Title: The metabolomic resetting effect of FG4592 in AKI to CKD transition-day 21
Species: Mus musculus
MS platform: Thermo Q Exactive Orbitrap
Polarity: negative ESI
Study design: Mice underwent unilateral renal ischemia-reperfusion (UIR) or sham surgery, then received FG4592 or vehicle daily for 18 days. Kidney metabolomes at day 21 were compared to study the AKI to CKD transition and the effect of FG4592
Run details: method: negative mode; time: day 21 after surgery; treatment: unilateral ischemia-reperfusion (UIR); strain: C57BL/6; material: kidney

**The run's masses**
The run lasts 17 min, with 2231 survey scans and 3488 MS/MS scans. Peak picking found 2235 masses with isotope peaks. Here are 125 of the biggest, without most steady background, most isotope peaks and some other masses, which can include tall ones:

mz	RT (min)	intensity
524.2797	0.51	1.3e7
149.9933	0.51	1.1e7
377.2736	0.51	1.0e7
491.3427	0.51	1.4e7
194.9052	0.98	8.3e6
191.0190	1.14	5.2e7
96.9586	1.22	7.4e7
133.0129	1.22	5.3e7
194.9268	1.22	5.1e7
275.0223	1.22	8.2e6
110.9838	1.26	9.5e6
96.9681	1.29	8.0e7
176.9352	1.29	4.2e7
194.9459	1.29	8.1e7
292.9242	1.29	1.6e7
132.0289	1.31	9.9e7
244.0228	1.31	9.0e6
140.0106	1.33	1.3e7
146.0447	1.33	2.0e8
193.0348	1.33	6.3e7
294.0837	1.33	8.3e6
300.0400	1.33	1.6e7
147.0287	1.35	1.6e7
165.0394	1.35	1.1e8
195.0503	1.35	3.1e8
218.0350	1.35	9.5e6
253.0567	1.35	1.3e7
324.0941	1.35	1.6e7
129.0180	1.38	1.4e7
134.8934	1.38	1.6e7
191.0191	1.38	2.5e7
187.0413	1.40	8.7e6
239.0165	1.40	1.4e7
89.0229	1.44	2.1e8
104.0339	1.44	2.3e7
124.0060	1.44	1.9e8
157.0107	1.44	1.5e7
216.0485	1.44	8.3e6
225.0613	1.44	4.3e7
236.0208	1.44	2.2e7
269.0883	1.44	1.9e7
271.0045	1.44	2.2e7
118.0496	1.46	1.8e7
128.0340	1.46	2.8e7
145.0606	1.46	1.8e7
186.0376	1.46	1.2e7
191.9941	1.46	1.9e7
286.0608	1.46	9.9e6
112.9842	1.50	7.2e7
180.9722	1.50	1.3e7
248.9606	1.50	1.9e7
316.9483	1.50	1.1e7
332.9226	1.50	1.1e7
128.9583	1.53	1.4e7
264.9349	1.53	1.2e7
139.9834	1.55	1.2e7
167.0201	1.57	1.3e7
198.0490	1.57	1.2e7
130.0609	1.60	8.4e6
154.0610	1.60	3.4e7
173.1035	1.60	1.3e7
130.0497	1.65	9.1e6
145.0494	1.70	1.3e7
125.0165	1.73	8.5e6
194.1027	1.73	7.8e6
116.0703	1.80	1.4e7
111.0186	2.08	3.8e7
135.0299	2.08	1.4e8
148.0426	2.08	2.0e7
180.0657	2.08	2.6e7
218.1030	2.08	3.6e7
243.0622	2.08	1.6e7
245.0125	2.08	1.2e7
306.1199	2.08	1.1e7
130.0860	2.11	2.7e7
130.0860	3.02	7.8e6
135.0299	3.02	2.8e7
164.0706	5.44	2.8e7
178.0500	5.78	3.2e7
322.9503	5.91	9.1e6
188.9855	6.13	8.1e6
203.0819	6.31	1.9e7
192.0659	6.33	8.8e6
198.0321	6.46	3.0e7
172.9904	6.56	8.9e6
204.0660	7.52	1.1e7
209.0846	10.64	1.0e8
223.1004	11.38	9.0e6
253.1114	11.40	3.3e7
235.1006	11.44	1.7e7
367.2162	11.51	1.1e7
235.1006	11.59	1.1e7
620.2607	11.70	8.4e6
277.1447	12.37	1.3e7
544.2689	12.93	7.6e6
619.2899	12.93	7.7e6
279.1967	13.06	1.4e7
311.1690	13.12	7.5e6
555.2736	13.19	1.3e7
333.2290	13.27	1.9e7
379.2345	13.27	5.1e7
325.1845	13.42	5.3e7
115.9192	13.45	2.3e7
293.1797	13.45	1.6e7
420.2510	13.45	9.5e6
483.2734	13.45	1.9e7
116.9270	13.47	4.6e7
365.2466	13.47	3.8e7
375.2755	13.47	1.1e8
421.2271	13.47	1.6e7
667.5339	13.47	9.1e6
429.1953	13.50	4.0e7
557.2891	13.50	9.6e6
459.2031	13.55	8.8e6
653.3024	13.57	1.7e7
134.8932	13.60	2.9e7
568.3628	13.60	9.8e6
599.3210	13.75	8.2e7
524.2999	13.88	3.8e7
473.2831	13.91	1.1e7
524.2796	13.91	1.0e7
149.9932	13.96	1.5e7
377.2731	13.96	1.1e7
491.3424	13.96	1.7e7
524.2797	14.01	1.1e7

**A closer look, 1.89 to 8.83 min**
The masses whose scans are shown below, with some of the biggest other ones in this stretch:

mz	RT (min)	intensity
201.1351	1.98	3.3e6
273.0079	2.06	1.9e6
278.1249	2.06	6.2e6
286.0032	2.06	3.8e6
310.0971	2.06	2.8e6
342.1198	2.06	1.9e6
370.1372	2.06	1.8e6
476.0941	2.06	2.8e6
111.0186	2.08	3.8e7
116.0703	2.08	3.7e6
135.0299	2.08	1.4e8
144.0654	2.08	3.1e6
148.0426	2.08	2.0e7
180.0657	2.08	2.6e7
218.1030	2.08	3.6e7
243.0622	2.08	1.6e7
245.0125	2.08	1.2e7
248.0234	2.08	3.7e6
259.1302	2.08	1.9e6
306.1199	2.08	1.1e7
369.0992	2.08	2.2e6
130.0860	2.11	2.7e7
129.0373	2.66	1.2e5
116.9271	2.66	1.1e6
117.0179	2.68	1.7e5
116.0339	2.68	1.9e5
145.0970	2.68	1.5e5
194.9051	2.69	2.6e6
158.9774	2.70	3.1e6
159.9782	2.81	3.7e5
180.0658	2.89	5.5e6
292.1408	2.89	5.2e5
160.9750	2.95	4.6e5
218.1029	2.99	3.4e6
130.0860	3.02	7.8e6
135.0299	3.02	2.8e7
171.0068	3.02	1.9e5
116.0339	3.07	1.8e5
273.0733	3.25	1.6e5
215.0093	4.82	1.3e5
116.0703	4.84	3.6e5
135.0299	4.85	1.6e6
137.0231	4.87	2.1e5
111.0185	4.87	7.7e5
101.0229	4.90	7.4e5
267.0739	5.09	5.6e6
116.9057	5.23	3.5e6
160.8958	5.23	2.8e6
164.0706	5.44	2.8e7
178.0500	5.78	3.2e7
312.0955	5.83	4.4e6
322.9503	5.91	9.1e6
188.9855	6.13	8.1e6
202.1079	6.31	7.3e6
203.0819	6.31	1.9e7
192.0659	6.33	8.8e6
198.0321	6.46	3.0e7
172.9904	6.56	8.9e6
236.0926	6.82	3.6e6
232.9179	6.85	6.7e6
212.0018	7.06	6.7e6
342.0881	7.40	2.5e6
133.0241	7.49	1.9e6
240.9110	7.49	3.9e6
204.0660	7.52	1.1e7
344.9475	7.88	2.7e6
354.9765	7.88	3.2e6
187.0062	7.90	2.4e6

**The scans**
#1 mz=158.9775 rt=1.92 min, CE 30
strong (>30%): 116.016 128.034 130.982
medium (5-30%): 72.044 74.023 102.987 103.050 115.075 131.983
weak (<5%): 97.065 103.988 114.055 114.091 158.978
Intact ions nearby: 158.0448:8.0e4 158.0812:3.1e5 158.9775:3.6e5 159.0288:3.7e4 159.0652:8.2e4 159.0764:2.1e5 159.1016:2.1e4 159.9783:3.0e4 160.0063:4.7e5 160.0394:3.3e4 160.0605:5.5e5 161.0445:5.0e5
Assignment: Precursor loses CO to 130.982. Formula: undetermined. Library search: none. The spectrum may be mixed.

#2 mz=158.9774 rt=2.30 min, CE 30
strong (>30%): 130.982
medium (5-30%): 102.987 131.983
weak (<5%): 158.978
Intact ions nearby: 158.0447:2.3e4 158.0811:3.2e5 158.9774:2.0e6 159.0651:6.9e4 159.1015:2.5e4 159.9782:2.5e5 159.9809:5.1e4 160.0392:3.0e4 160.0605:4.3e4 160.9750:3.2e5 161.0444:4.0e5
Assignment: Likely magnesium adduct ion: MgC3H3O6-.

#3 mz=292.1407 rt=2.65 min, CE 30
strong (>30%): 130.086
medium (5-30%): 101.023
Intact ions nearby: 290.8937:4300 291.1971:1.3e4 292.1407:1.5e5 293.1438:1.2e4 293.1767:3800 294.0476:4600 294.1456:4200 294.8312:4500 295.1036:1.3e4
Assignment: Ion formula probably C12H22NO7-.
Peak assignments:
m/z 101.023 C4H5O3-
m/z 130.086 C6H12NO2-

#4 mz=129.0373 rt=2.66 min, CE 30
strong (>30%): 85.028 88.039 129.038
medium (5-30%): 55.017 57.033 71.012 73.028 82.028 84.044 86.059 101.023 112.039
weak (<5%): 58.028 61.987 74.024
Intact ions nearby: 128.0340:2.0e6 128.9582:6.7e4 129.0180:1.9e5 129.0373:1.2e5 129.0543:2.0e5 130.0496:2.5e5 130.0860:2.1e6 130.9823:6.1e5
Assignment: Ion formula probably C5H6NO3-. The selected precursor is its M+1 isotope peak. The spectrum may be mixed.

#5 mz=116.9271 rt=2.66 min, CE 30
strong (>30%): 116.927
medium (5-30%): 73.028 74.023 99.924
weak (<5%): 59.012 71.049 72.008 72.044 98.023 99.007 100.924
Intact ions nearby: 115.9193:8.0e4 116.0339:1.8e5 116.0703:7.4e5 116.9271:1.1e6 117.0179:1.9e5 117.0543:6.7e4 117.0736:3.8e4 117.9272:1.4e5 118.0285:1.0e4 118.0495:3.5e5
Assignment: Formula: undetermined. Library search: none.

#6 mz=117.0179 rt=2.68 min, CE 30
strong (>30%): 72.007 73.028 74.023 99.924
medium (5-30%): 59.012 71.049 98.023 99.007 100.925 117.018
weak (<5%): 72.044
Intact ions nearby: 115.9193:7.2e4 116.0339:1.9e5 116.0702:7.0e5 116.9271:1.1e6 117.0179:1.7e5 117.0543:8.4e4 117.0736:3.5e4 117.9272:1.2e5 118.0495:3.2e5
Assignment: Ion formula probably C4H5O4-. May be an in-source fragment. The spectrum may be mixed.

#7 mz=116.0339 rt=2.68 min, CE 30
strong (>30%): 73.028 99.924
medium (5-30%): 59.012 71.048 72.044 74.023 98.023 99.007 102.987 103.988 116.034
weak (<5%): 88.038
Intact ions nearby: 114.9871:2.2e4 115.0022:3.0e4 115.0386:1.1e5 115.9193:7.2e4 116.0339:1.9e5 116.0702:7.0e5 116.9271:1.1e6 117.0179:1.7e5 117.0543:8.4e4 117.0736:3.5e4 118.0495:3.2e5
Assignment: Ion C4H6NO3-, likely [M-H]- of C4H7NO3; structure open. This scan alone may not settle the call. The spectrum may be mixed.
Peak assignments:
m/z 59.012 C2H3O2-
m/z 72.044 C3H6NO-
m/z 73.028 C3H5O2-
m/z 74.023 C2H4NO2-
m/z 98.023 C4H4NO2-
m/z 99.007 C4H3O3-
m/z 116.034 C4H6NO3- (precursor)
Candidates for C4H7NO3 [M-H]-, with the chance of each:
Succinamic acid, NC(=O)CCC(=O)O 0.44
3-amino-2-methyl-3-oxopropanoic acid, CC(C(N)=O)C(=O)O 0.05
other 0.51

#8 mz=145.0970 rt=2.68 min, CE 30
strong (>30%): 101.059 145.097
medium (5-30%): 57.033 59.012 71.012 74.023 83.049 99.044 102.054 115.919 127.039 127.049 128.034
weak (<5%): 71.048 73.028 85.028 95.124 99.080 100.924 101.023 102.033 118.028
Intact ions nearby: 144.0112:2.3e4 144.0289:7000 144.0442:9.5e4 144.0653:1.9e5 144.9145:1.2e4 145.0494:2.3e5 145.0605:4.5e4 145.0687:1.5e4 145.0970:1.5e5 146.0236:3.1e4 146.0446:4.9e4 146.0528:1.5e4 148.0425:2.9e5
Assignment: Ion C6H13N2O2-, likely [M-H]- of C6H14N2O2; structure open. The spectrum may be mixed.
Peak assignments:
m/z 57.033 C3H5O-
m/z 59.012 C2H3O2-
m/z 71.012 C3H3O2-
m/z 71.048 C4H7O-
m/z 73.028 C3H5O2-
m/z 74.023 C2H4NO2-
m/z 83.049 C5H7O-
m/z 85.028 C4H5O2-
m/z 99.044 C5H7O2-
m/z 101.059 C5H9O2-
m/z 102.054 C4H8NO2-
m/z 145.097 C6H13N2O2- (precursor)

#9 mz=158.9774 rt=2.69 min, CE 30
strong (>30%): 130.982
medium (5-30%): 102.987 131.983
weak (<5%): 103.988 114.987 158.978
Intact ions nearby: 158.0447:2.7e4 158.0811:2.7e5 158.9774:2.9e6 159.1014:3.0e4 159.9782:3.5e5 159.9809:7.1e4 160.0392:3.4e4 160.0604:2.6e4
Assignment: Likely magnesium adduct ion: MgC3H3O6-.

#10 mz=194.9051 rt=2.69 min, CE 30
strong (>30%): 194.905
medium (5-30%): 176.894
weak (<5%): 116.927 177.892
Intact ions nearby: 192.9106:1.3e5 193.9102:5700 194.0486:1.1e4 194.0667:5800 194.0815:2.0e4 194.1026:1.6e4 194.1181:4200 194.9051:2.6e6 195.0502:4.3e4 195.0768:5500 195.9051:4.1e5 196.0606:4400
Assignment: Reads as inorganic or metal-containing ion.

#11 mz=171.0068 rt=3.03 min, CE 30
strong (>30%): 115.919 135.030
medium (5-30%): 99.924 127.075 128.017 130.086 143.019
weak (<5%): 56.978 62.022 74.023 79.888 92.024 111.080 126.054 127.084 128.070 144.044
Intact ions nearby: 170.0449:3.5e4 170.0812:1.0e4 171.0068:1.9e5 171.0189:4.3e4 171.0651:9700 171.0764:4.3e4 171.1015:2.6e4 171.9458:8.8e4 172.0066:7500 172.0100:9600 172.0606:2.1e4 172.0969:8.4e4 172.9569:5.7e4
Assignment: Ion C5H4ClN4O-, likely [M+Cl]- of C5H4N4O; structure open. This ion alone may not settle the call.
Peak assignments:
m/z 135.030 C5H3N4O-

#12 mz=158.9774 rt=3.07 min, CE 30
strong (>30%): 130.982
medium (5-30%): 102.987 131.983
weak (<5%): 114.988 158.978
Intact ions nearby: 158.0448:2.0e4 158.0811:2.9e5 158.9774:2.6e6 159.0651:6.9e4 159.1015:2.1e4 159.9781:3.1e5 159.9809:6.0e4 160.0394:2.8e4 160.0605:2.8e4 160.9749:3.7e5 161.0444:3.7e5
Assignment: Likely magnesium adduct ion: MgC3H3O6-.

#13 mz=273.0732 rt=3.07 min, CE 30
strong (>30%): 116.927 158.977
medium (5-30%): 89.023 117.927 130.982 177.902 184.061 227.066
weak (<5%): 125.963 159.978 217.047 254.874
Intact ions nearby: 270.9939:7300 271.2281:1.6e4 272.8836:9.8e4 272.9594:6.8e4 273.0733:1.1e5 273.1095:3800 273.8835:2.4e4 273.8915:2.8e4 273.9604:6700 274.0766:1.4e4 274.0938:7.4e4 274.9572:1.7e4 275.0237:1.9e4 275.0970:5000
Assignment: Small ions: 89.023 C3H5O3-. Formula: undetermined. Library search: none. The spectrum may be mixed.

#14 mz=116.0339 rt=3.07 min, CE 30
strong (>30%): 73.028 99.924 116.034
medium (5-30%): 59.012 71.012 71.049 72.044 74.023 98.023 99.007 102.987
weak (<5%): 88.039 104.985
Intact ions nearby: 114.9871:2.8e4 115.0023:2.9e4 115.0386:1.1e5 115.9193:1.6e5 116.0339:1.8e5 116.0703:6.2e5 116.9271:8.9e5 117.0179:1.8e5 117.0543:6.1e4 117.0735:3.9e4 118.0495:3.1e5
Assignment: Ion C4H6NO3-, likely [M-H]- of C4H7NO3; structure open. This scan alone may not settle the call. The spectrum may be mixed.
Peak assignments:
m/z 59.012 C2H3O2-
m/z 71.012 C3H3O2-
m/z 72.044 C3H6NO-
m/z 73.028 C3H5O2-
m/z 74.023 C2H4NO2-
m/z 98.023 C4H4NO2-
m/z 99.007 C4H3O3-
m/z 116.034 C4H6NO3- (precursor)
Candidates for C4H7NO3 [M-H]-, with the chance of each:
Succinamic acid, NC(=O)CCC(=O)O 0.44
3-amino-2-methyl-3-oxopropanoic acid, CC(C(N)=O)C(=O)O 0.05
other 0.51

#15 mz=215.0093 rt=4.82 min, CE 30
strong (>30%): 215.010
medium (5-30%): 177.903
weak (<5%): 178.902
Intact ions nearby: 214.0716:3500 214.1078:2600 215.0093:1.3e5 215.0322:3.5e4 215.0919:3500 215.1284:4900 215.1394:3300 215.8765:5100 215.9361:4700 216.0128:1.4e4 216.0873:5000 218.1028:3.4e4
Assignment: Reads as inorganic or metal-containing ion. This scan alone may not settle the call.

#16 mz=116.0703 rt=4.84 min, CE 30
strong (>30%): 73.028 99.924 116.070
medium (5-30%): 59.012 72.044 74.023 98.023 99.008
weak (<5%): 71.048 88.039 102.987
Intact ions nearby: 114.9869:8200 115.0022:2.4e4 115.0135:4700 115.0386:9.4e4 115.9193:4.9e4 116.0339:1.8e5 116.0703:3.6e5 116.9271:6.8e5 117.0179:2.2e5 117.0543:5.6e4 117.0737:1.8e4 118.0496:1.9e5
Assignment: Ion C5H10NO2-, likely [M-H]- of C5H11NO2; structure open.
Peak assignments:
m/z 59.012 C2H3O2-
m/z 71.048 C4H7O-
m/z 72.044 C3H6NO-
m/z 73.028 C3H5O2-
m/z 74.023 C2H4NO2-
m/z 88.039 C3H6NO2-
m/z 116.070 C5H10NO2- (precursor)

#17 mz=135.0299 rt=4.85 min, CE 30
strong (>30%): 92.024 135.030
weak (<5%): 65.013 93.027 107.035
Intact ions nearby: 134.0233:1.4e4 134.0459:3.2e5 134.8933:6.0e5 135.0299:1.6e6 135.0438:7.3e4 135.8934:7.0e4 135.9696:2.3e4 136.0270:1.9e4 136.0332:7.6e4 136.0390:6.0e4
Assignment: Composition C5H3N4O-; not identified further. This scan alone may not settle the call.
Peak assignments:
m/z 92.024 C4H2N3-
m/z 135.030 C5H3N4O- (precursor)

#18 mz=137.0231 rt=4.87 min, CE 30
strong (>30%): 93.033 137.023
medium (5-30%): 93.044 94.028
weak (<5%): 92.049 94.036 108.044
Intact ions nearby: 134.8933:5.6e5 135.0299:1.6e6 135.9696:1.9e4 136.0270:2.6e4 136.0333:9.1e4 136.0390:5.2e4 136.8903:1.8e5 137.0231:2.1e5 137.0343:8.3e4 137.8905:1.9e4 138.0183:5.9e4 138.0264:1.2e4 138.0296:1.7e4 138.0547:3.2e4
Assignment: Precursor loses CO2 to 93.033. Candidate ion formulas, none certain: C7H5O3-, score 0.85. The first would be C7H6O3 as [M-H]-. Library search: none. The spectrum may be mixed.

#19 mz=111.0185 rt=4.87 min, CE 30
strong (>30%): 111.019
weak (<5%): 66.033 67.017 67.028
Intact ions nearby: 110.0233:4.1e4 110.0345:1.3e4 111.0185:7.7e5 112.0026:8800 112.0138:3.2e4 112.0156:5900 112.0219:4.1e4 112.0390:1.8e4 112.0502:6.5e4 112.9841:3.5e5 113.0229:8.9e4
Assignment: Ion C4H3N2O2-, likely [M-H]- of C4H4N2O2; structure open.

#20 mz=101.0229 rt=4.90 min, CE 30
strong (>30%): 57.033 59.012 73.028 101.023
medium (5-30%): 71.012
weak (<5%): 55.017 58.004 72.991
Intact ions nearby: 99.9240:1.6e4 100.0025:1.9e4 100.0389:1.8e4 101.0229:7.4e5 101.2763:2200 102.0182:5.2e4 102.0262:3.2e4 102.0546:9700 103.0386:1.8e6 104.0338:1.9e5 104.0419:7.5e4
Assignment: Composition C4H5O3-; not identified further. This scan alone may not settle the call.
Peak assignments:
m/z 57.033 C3H5O-
m/z 59.012 C2H3O2-
m/z 71.012 C3H3O2-
m/z 73.028 C3H5O2-
m/z 101.023 C4H5O3- (precursor)

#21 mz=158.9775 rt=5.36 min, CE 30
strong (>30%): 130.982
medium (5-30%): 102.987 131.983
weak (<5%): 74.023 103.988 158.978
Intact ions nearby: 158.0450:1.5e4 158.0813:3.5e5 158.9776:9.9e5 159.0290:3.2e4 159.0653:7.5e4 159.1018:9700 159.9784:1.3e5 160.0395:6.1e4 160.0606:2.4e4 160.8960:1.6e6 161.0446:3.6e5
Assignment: Likely magnesium adduct ion: MgC3H3O6-.

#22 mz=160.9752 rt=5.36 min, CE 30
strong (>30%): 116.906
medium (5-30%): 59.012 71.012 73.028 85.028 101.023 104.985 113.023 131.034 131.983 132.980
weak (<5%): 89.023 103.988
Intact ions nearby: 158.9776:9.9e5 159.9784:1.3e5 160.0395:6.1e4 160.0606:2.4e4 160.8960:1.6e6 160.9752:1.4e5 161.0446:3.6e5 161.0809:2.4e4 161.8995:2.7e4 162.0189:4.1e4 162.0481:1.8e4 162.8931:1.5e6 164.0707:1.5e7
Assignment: Formula: undetermined. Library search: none. The spectrum may be mixed.

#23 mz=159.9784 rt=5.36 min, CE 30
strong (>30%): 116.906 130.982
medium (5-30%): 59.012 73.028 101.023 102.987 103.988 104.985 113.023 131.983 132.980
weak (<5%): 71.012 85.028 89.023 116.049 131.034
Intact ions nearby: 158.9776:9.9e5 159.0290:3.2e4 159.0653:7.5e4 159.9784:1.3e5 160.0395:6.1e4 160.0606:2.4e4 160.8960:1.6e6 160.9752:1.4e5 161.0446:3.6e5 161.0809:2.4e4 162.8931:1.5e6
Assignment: Small ions: 59.012 C2H3O2-. Formula: undetermined. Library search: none.

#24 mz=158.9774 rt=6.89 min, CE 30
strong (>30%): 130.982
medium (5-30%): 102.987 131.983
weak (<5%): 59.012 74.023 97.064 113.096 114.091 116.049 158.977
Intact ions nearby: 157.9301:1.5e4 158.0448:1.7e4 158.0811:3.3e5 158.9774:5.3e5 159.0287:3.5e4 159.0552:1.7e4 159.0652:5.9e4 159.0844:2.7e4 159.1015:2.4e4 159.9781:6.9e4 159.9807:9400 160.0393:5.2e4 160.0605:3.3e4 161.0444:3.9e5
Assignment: Likely magnesium adduct ion: MgC3H3O6-.

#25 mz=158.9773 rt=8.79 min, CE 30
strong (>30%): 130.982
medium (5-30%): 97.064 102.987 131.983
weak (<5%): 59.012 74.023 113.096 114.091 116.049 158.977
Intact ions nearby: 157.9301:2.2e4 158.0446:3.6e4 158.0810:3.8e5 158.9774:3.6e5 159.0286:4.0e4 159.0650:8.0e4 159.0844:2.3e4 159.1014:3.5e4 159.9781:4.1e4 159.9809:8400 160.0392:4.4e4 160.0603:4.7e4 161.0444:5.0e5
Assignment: Likely magnesium adduct ion: MgC3H3O6-.

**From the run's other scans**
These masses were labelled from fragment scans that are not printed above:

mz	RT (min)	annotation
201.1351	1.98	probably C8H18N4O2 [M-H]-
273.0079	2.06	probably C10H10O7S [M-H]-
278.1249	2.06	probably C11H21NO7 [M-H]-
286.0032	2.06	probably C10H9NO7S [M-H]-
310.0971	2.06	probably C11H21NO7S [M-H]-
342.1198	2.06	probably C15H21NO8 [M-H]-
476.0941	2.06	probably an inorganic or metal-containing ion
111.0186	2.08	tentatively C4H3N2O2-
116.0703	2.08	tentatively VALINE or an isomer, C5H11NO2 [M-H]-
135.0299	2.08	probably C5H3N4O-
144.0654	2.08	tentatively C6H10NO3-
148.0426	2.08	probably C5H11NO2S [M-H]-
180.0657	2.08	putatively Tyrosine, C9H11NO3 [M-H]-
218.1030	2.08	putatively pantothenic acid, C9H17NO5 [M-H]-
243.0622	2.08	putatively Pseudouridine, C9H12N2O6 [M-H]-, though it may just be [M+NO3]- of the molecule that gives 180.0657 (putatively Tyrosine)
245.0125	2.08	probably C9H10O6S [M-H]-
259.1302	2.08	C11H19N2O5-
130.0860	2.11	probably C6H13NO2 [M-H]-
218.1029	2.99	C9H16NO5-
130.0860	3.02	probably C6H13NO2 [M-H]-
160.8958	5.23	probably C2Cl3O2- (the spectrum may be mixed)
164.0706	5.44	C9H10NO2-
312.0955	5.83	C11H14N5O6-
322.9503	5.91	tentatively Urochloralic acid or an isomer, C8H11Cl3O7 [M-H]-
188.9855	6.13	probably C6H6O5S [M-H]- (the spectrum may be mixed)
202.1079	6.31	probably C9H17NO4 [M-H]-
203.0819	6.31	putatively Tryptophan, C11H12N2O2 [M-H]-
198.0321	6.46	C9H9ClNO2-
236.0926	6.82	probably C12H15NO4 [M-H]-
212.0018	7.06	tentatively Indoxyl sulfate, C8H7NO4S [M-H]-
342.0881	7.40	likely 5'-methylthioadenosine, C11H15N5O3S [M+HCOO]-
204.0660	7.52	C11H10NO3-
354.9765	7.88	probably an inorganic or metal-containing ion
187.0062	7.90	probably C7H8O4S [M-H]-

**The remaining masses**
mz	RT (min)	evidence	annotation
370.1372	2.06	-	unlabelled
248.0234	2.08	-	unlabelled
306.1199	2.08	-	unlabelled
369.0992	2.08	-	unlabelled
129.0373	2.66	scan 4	perhaps an isotope peak of C5H6NO3-
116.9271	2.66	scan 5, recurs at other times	unlabelled (perhaps background, or a peak's tail)
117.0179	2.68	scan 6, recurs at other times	tentatively C4H5O4- (the spectrum may be mixed) (perhaps background, or a peak's tail)
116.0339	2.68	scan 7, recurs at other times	probably C4H7NO3 [M-H]- (the spectrum may be mixed) (perhaps background, or a peak's tail)
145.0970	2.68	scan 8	probably C6H14N2O2 [M-H]- (the spectrum may be mixed)
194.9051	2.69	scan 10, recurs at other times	probably an inorganic or metal-containing ion (perhaps background, or a peak's tail)
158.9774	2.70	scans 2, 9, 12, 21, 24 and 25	probably a magnesium adduct ion
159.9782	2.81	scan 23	unlabelled
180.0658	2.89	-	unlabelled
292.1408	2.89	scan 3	tentatively C12H22NO7-
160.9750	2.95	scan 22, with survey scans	probably an isotope peak of 158.9774
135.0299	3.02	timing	probably [M-H]- of the molecule that gives 171.0068 (C5H4N4O)
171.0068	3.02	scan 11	probably C5H4N4O [M+Cl]-
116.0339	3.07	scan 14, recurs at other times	probably C4H7NO3 [M-H]- (the spectrum may be mixed) (perhaps background, or a peak's tail)
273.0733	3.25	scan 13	unlabelled
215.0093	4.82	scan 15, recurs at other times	probably an inorganic or metal-containing ion (perhaps background, or a peak's tail)
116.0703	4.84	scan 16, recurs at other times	probably C5H11NO2 [M-H]- (perhaps background, or a peak's tail)
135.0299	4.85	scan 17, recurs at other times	probably C5H3N4O- (perhaps background, or a peak's tail)
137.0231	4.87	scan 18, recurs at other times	unlabelled (perhaps background, or a peak's tail)
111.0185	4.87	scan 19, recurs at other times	probably C4H4N2O2 [M-H]- (perhaps background, or a peak's tail)
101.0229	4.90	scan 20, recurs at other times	probably C4H5O3- (perhaps background, or a peak's tail)
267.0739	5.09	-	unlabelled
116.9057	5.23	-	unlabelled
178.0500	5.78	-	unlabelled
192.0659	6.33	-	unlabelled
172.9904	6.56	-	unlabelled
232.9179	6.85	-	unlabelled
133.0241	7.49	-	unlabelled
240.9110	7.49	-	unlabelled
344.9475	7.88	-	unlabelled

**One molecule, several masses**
- At 3.02 min, 2 masses probably come from one molecule, C5H4N4O: 171.0068 [M+Cl]- and 135.0299 [M-H]-.